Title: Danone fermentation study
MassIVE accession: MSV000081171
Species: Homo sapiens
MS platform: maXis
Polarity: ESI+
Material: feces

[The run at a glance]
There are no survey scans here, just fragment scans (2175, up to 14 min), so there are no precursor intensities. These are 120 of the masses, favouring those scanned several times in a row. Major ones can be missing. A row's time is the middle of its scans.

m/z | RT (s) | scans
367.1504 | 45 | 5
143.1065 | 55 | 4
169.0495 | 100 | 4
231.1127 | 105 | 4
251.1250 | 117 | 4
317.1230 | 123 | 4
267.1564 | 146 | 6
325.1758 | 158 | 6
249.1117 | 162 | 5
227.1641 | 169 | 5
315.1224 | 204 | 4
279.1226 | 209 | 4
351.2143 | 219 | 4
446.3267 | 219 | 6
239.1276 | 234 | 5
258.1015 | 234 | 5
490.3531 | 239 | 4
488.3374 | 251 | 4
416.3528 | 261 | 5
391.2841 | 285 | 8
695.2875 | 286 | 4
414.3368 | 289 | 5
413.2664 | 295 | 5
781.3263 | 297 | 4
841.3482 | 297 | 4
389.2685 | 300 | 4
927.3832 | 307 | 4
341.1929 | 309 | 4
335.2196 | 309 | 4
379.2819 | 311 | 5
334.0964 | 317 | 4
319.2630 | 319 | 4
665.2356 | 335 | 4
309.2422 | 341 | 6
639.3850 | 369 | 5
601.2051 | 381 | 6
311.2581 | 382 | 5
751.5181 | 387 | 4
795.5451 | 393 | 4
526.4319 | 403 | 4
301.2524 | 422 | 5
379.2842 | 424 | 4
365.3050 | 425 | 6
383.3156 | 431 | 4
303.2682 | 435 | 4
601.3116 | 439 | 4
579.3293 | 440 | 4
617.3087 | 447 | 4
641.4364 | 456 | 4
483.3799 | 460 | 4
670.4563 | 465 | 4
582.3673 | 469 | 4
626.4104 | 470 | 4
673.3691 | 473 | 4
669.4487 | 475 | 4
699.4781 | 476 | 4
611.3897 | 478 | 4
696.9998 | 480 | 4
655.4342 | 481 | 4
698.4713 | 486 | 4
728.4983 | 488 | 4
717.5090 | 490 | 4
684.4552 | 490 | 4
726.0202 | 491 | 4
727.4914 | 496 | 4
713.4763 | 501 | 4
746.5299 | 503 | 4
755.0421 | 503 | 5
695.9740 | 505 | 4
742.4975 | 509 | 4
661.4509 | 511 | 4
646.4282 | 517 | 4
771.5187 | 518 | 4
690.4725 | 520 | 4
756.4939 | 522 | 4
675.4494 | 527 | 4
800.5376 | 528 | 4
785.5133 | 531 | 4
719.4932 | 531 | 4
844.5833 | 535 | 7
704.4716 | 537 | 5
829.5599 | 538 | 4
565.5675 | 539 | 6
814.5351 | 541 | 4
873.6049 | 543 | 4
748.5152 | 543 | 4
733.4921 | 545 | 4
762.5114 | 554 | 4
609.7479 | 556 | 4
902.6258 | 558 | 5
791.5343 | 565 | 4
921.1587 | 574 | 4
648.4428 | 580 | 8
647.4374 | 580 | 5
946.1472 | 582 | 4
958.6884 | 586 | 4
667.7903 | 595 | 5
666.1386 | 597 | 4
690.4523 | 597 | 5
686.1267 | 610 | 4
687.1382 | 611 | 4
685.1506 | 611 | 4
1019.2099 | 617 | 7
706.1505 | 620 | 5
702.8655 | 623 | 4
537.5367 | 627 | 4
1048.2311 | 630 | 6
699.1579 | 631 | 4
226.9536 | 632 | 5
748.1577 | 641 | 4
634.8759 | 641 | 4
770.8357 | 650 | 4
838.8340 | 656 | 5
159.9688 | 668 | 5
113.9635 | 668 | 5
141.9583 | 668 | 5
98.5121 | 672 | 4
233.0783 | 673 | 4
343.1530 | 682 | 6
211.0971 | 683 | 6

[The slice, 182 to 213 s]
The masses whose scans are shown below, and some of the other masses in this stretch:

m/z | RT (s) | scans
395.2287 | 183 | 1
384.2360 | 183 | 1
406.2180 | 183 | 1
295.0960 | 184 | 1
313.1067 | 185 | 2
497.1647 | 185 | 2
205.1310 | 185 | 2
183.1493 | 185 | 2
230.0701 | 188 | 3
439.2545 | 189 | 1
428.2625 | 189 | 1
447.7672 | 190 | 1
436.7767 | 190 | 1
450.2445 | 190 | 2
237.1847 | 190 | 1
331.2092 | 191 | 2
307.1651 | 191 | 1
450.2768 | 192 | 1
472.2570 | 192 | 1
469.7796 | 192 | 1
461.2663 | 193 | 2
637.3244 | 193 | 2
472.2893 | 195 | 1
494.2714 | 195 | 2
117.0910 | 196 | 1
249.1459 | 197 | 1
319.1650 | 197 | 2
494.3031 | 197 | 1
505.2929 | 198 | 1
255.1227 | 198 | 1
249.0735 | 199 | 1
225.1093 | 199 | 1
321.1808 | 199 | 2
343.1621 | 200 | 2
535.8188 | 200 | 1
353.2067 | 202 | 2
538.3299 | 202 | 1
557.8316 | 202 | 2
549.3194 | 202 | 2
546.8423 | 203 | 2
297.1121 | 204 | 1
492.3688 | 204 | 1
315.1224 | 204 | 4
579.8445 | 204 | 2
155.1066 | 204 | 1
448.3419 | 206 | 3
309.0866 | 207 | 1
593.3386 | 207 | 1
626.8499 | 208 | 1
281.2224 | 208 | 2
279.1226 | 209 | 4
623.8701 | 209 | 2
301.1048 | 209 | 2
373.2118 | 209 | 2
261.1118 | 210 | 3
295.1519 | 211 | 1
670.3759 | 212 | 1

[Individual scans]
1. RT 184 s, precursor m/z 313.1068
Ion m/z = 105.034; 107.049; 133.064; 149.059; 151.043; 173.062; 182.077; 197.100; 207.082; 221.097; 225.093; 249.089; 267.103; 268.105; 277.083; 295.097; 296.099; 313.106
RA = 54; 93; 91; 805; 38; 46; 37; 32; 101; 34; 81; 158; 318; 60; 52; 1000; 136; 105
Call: C18H17O5+; most likely C18H16O5 as [M+H]+. No structure assigned.
Fragment ions: 105.034: C7H5O+ | 107.049: C7H7O+ | 133.064: C9H9O+ loss of C9H8O4 | 149.059: C9H9O2+ loss of C9H8O3 | 267.103: C17H15O3+ loss of CH2O2 | 295.097: C18H15O4+ loss of H2O | 313.106: C18H17O5+ (precursor)

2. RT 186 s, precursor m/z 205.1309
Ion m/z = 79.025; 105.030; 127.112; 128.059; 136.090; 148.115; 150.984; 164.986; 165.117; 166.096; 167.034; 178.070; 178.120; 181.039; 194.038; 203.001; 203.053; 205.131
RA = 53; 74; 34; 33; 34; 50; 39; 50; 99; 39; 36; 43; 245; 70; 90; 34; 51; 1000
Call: Composition C10H18N2NaO+; not identified further. This scan alone may not settle the call.

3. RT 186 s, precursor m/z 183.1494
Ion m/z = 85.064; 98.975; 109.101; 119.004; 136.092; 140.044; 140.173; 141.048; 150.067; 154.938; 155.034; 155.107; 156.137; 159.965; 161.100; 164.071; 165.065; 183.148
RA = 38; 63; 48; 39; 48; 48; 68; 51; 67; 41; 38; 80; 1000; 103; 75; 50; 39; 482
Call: C10H19N2O+; most likely C10H18N2O as [M+H]+. No structure assigned. This scan alone may not settle the call.
Fragment ions: 109.101: C8H13+ loss of C2H6N2O | 156.137: C9H18NO+ loss of HCN | 183.148: C10H19N2O+ (precursor)

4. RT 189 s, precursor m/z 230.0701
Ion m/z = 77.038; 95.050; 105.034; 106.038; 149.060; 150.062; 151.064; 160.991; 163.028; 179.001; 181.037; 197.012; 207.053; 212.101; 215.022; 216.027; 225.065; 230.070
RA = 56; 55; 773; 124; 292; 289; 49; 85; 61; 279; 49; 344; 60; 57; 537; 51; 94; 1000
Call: Small ions: 95.050 C6H7O+, 77.038 C6H5+. No formula scored well. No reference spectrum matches.

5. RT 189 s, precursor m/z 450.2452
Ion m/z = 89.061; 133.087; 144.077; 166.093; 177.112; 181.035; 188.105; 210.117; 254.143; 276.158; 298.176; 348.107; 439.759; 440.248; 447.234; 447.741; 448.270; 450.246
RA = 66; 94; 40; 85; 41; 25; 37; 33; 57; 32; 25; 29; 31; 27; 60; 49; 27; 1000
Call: Ion formula probably C22H37NNaO7+. Another ion of the same compound would help confirm this.

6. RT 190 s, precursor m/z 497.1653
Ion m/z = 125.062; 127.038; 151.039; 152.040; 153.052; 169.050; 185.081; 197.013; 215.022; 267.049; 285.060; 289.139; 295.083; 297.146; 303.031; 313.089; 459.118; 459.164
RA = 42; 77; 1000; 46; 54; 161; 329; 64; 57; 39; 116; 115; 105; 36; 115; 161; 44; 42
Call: C23H29O12+; most likely C23H28O12 as [M+H]+. No structure assigned.
Ranked candidates for C23H28O12 [M+H]+: COc1cc(C(=O)OCC2OC(Oc3cc(OC)c(OC)c(OC)c3)C(O)C(O)C2O)ccc1O, p=45% | other, p=55%
Fragment ions: 127.038: C6H7O3+ | 151.039: C8H7O3+ | 169.050: C8H9O4+ | 185.081: C9H13O4+ | 285.060: C12H13O8+

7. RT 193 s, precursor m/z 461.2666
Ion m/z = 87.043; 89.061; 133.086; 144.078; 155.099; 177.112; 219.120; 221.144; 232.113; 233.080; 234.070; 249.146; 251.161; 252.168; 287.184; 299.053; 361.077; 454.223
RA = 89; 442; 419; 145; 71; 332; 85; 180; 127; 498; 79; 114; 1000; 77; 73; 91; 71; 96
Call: Ion formula probably C25H37N2O6+. This scan alone may not settle the call.
Fragment ions: 87.043: C4H7O2+ | 232.113: C17H14N+ | 233.080: C13H13O4+ | 251.161: C10H23N2O5+ | 287.184: C15H27O5+ loss of C10H10N2O

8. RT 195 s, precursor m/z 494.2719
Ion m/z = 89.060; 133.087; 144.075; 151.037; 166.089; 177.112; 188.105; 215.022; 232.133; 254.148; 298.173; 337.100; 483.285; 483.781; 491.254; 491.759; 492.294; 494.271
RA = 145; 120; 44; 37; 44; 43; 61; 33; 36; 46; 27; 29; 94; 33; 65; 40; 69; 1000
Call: Composition C24H41NNaO8+; not identified further. Another ion of the same compound would help confirm this.

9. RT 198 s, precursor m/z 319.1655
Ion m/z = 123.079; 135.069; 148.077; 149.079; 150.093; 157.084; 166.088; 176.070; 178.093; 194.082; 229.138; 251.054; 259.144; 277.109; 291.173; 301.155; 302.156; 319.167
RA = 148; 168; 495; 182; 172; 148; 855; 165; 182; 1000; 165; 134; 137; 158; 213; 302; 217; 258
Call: C17H23N2O4+; most likely C17H22N2O4 as [M+H]+. No structure assigned. Much of the strong signal is not assigned to this ion.

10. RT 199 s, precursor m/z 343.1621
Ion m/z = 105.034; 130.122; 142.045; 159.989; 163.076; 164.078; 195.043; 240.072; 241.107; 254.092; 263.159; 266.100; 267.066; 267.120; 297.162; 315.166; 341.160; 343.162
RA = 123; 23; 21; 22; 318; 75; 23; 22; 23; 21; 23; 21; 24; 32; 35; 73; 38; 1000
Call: Ion formula probably C17H24N2NaO4+.

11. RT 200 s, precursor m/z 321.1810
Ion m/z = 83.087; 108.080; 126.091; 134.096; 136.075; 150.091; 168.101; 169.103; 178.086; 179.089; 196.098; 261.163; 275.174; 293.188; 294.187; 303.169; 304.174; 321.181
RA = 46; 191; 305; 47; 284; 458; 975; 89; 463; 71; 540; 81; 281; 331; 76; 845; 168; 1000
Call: C17H25N2O4+; most likely C17H24N2O4 as [M+H]+. No structure assigned.
Fragment ions: 108.080: C7H10N+ | 126.091: C7H12NO+ loss of C10H13NO3 | 134.096: C9H12N+ loss of C8H13NO4 | 136.075: C8H10NO+ loss of C9H15NO3 | 150.091: C9H12NO+ loss of C8H13NO3 | 168.101: C9H14NO2+ loss of C8H11NO2 | 178.086: C10H12NO2+ loss of C7H13NO2 | 275.174: C16H23N2O2+ loss of CH2O2 | 303.169: C17H23N2O3+ loss of H2O | 321.181: C17H25N2O4+ (precursor)

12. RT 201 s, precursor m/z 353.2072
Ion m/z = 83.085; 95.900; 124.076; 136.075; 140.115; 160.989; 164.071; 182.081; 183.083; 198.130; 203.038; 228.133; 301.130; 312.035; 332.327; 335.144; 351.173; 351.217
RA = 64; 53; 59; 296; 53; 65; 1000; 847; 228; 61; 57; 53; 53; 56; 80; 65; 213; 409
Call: Ion formula probably C18H29N2O5+.
Ranked candidates for C18H28N2O5 [M+H]+: CC(C)(C)OC(=O)NC(C=CC(=O)OC1CCC1)CC1CCNC1=O, p=14% | other, p=86%
Fragment ions: 83.085: C6H11+ | 124.076: C7H10NO+ | 136.075: C8H10NO+ | 164.071: C9H10NO2+ loss of C9H19NO3 | 182.081: C9H12NO3+ loss of C9H17NO2

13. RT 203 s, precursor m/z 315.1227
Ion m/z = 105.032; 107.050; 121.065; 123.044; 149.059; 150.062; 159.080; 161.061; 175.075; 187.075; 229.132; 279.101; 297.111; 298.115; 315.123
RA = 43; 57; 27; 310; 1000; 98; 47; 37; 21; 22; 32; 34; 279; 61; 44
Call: C18H19O5+; most likely C18H18O5 as [M+H]+. No structure assigned.
Ranked candidates for C18H18O5 [M+H]+: 4-Hydroxyenterolactone, O=C1OCC(Cc2cccc(O)c2)C1Cc1ccc(O)c(O)c1, p=23% | 4'-Hydroxyenterolactone, O=C1OCC(Cc2ccc(O)c(O)c2)C1Cc1cccc(O)c1, p=20% | 5-Hydroxyenterolactone, O=C1OCC(Cc2cccc(O)c2)C1Cc1cc(O)cc(O)c1, p=6% | 2'-Hydroxyenterolactone, O=C1OCC(Cc2cccc(O)c2O)C1Cc1cccc(O)c1, p=5% | other, p=46%
Fragment ions: 107.050: C7H7O+ | 123.044: C7H7O2+ loss of C11H12O3 | 149.059: C9H9O2+ loss of C9H10O3 | 159.080: C11H11O+ loss of C7H8O4 | 297.111: C18H17O4+ loss of H2O | 315.123: C18H19O5+ (precursor)

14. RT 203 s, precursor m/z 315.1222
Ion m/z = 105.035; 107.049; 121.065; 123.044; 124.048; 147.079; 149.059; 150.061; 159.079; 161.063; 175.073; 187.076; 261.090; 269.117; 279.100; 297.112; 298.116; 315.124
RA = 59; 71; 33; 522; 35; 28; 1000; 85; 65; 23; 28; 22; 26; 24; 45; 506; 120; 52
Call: C18H19O5+; most likely C18H18O5 as [M+H]+. No structure assigned.
Ranked candidates for C18H18O5 [M+H]+: 4-Hydroxyenterolactone, O=C1OCC(Cc2cccc(O)c2)C1Cc1ccc(O)c(O)c1, p=23% | 4'-Hydroxyenterolactone, O=C1OCC(Cc2ccc(O)c(O)c2)C1Cc1cccc(O)c1, p=20% | 5-Hydroxyenterolactone, O=C1OCC(Cc2cccc(O)c2)C1Cc1cc(O)cc(O)c1, p=6% | 2'-Hydroxyenterolactone, O=C1OCC(Cc2cccc(O)c2O)C1Cc1cccc(O)c1, p=5% | other, p=46%
Fragment ions: 107.049: C7H7O+ | 123.044: C7H7O2+ loss of C11H12O3 | 149.059: C9H9O2+ loss of C9H10O3 | 159.079: C11H11O+ loss of C7H8O4 | 279.100: C18H15O3+ loss of 2 H2O | 297.112: C18H17O4+ loss of H2O | 315.124: C18H19O5+ (precursor)

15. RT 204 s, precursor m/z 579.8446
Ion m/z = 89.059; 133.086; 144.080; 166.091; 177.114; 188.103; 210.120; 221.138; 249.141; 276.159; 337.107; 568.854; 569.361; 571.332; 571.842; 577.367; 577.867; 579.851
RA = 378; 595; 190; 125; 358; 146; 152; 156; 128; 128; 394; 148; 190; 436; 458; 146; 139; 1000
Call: Small ions: 144.080 C10H10N+, 89.059 C4H9O2+. No formula scored well. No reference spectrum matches.

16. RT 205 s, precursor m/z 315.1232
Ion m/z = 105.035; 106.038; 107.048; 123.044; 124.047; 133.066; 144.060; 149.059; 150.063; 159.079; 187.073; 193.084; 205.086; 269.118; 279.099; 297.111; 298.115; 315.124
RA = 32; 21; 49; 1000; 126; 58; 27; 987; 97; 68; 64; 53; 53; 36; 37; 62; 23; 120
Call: C18H19O5+; most likely C18H18O5 as [M+H]+. No structure assigned. Likely class: Furanoid lignans.
Ranked candidates for C18H18O5 [M+H]+: 6'-Hydroxyenterolactone, O=C1OCC(Cc2cc(O)ccc2O)C1Cc1cccc(O)c1, p=6% | 4-Hydroxyenterolactone, O=C1OCC(Cc2cccc(O)c2)C1Cc1ccc(O)c(O)c1, p=5% | 2'-Hydroxyenterolactone, O=C1OCC(Cc2cccc(O)c2O)C1Cc1cccc(O)c1, p=5% | 4'-Hydroxyenterolactone, O=C1OCC(Cc2ccc(O)c(O)c2)C1Cc1cccc(O)c1, p=4% | other, p=80%
Fragment ions: 107.048: C7H7O+ | 123.044: C7H7O2+ loss of C11H12O3 | 149.059: C9H9O2+ loss of C9H10O3 | 159.079: C11H11O+ loss of C7H8O4 | 205.086: C12H13O3+ loss of C6H6O2 | 297.111: C18H17O4+ loss of H2O | 315.124: C18H19O5+ (precursor)

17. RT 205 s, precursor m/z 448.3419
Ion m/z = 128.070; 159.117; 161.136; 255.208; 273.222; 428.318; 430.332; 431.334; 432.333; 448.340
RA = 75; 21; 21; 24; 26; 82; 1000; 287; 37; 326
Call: Composition C27H46NO4+; not identified further.
Fragment ions: 128.070: C6H10NO2+ | 430.332: C27H44NO3+ loss of H2O | 448.340: C27H46NO4+ (precursor)

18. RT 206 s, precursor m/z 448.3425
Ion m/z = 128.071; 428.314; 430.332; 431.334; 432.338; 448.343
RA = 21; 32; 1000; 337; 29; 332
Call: Composition C27H46NO4+; not identified further. Likely class: Steroids and steroid derivatives.
Fragment ions: 430.332: C27H44NO3+ loss of H2O | 448.343: C27H46NO4+ (precursor)

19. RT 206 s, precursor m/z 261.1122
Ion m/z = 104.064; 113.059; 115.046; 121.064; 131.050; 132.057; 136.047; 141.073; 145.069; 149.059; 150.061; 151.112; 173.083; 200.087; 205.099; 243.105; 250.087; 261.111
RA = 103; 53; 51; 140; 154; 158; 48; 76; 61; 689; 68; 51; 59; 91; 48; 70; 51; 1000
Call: Ion formula probably C15H17O4+.
Fragment ions: 113.059: C6H9O2+ loss of C9H8O2 | 121.064: C8H9O+ loss of C7H8O3 | 132.057: C9H8O+• | 149.059: C9H9O2+ loss of C6H8O2 | 261.111: C15H17O4+ (precursor)

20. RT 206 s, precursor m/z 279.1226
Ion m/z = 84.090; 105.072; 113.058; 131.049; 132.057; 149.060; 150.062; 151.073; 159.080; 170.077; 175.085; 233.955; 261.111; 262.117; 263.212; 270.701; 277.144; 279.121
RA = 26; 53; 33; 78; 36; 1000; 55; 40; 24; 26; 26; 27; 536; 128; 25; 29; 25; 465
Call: Composition C15H19O5+; not identified further. This scan alone may not settle the call.
Fragment ions: 131.049: C9H7O+ loss of C6H12O4 | 149.060: C9H9O2+ loss of C6H10O3 | 261.111: C15H17O4+ loss of H2O | 279.121: C15H19O5+ (precursor)

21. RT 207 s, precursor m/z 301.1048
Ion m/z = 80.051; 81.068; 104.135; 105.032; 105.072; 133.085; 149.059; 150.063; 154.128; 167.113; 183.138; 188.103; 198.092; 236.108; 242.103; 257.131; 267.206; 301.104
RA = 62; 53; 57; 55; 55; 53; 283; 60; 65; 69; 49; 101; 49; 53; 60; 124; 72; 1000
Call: Composition C15H18NaO5+; not identified further. Another ion of the same compound would help confirm this.

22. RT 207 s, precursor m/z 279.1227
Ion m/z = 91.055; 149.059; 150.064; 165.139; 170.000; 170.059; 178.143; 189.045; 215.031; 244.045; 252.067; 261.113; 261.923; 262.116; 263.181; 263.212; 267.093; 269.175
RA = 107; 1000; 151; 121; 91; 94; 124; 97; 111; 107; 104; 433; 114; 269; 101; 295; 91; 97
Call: No formula scored well. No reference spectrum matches.

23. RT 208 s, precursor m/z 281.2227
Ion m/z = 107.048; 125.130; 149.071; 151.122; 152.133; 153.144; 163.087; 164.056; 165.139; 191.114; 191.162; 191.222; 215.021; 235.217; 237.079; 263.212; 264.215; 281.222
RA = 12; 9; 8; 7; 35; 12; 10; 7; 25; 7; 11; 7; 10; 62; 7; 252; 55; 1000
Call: Composition C16H29N2O2+; not identified further. This scan alone may not settle the call.
Fragment ions: 165.139: C10H17N2+ loss of C6H12O2 | 235.217: C15H27N2+ loss of CH2O2 | 263.212: C16H27N2O+ loss of H2O | 281.222: C16H29N2O2+ (precursor)

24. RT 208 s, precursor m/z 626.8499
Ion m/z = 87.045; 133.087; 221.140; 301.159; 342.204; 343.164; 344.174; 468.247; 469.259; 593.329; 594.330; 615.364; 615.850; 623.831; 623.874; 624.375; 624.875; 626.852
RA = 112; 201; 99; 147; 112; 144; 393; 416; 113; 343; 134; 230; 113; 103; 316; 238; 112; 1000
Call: Small ions: 87.045 C4H7O2+. No formula scored well. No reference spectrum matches.

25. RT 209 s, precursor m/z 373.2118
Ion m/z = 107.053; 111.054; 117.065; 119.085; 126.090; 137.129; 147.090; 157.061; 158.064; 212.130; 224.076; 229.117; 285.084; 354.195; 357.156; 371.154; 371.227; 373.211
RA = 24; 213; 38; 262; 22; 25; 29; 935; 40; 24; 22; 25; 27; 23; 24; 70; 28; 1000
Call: Ion formula probably C21H29N2O4+. This scan alone may not settle the call.
Fragment ions: 117.065: C4H9N2O2+ | 119.085: C9H11+ | 157.061: C6H9N2O3+ | 373.211: C21H29N2O4+ (precursor)

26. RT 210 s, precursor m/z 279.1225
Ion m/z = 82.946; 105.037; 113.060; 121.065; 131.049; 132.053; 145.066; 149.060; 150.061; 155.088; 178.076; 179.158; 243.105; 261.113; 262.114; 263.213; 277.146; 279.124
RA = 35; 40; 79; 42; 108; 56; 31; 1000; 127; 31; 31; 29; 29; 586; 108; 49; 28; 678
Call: Composition C15H19O5+; not identified further. This scan alone may not settle the call.
Fragment ions: 113.060: C6H9O2+ loss of C9H10O3 | 121.065: C8H9O+ loss of C7H10O4 | 131.049: C9H7O+ loss of C6H12O4 | 149.060: C9H9O2+ loss of C6H10O3 | 261.113: C15H17O4+ loss of H2O | 279.124: C15H19O5+ (precursor)

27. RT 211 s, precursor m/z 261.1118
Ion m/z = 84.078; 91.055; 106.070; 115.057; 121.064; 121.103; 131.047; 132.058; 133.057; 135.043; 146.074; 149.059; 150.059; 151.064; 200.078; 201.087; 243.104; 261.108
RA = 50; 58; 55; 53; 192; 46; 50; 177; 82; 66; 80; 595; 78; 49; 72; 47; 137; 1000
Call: Small ions: 91.055 C7H7+. No formula scored well. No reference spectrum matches.

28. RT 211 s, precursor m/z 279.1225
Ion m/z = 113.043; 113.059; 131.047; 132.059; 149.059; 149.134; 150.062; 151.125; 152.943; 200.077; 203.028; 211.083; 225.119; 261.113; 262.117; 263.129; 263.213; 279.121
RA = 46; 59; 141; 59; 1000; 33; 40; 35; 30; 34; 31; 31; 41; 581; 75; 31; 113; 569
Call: Composition C15H19O5+; not identified further.
Fragment ions: 113.059: C6H9O2+ loss of C9H10O3 | 149.059: C9H9O2+ loss of C6H10O3 | 261.113: C15H17O4+ loss of H2O | 279.121: C15H19O5+ (precursor)

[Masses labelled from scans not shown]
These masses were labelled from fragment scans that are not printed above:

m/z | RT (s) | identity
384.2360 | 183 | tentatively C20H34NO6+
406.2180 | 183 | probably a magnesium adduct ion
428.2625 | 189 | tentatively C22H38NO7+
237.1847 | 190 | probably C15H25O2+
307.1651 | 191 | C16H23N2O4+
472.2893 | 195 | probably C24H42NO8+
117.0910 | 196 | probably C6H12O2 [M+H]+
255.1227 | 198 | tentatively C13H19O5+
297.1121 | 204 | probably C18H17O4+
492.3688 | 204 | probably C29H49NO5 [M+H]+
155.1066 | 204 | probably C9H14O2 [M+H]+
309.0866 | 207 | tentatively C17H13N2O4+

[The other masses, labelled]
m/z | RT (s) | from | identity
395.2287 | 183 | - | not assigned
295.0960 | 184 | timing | probably [M+H-H2O]+ of the molecule that gives 313.1067 (C18H16O5)
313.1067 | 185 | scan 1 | probably C18H16O5 [M+H]+
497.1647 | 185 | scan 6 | probably C23H28O12 [M+H]+
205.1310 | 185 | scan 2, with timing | probably [M+Na]+ of the molecule that gives 183.1493 (C10H18N2O)
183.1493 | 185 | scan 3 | probably C10H18N2O [M+H]+
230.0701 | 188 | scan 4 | not assigned
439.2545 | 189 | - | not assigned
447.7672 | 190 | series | likely a PEG-type polymer or detergent, one of a series 44.026 Da apart in neutral mass
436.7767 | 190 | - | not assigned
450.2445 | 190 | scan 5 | tentatively C22H37NNaO7+
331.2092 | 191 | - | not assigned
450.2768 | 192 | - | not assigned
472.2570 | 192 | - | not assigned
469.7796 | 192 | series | likely a PEG-type polymer or detergent, one of a series 44.026 Da apart in neutral mass
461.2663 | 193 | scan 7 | tentatively C25H37N2O6+
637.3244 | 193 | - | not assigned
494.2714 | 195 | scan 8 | probably C24H41NNaO8+
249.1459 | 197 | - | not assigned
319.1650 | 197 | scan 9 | probably C17H22N2O4 [M+H]+ (the spectrum may be mixed)
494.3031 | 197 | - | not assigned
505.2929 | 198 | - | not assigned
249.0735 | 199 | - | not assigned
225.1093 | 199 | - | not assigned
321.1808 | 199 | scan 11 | probably C17H24N2O4 [M+H]+
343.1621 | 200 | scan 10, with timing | probably [M+Na]+ of the molecule that gives 321.1808 (C17H24N2O4)
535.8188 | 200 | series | likely a PEG-type polymer or detergent, one of a series 44.026 Da apart in neutral mass
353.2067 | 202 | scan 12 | tentatively C18H29N2O5+
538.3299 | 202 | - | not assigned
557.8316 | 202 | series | likely a PEG-type polymer or detergent, one of a series 44.026 Da apart in neutral mass
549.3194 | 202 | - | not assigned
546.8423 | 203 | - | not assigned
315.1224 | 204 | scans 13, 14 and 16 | probably C18H18O5 [M+H]+
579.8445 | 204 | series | likely a PEG-type polymer or detergent, one of a series 44.026 Da apart in neutral mass
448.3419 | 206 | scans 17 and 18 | C27H46NO4+
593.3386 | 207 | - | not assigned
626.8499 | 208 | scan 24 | not assigned
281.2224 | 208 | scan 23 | probably C16H29N2O2+
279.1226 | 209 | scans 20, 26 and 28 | probably C15H19O5+
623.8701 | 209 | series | likely a PEG-type polymer or detergent, one of a series 44.026 Da apart in neutral mass
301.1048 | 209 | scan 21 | probably C15H18NaO5+
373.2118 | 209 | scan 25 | tentatively C21H29N2O4+
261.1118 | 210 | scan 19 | tentatively C15H17O4+
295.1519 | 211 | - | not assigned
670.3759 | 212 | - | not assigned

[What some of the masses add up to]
- At 185 s, 2 masses probably come from one molecule, C18H16O5: 313.1067 [M+H]+ and 295.0960 [M+H-H2O]+.
- At 185 s, 2 masses probably come from one molecule, C10H18N2O: 183.1493 [M+H]+ and 205.1310 [M+Na]+.
- At 199 s, 2 masses probably come from one molecule, C17H24N2O4: 321.1808 [M+H]+ and 343.1621 [M+Na]+.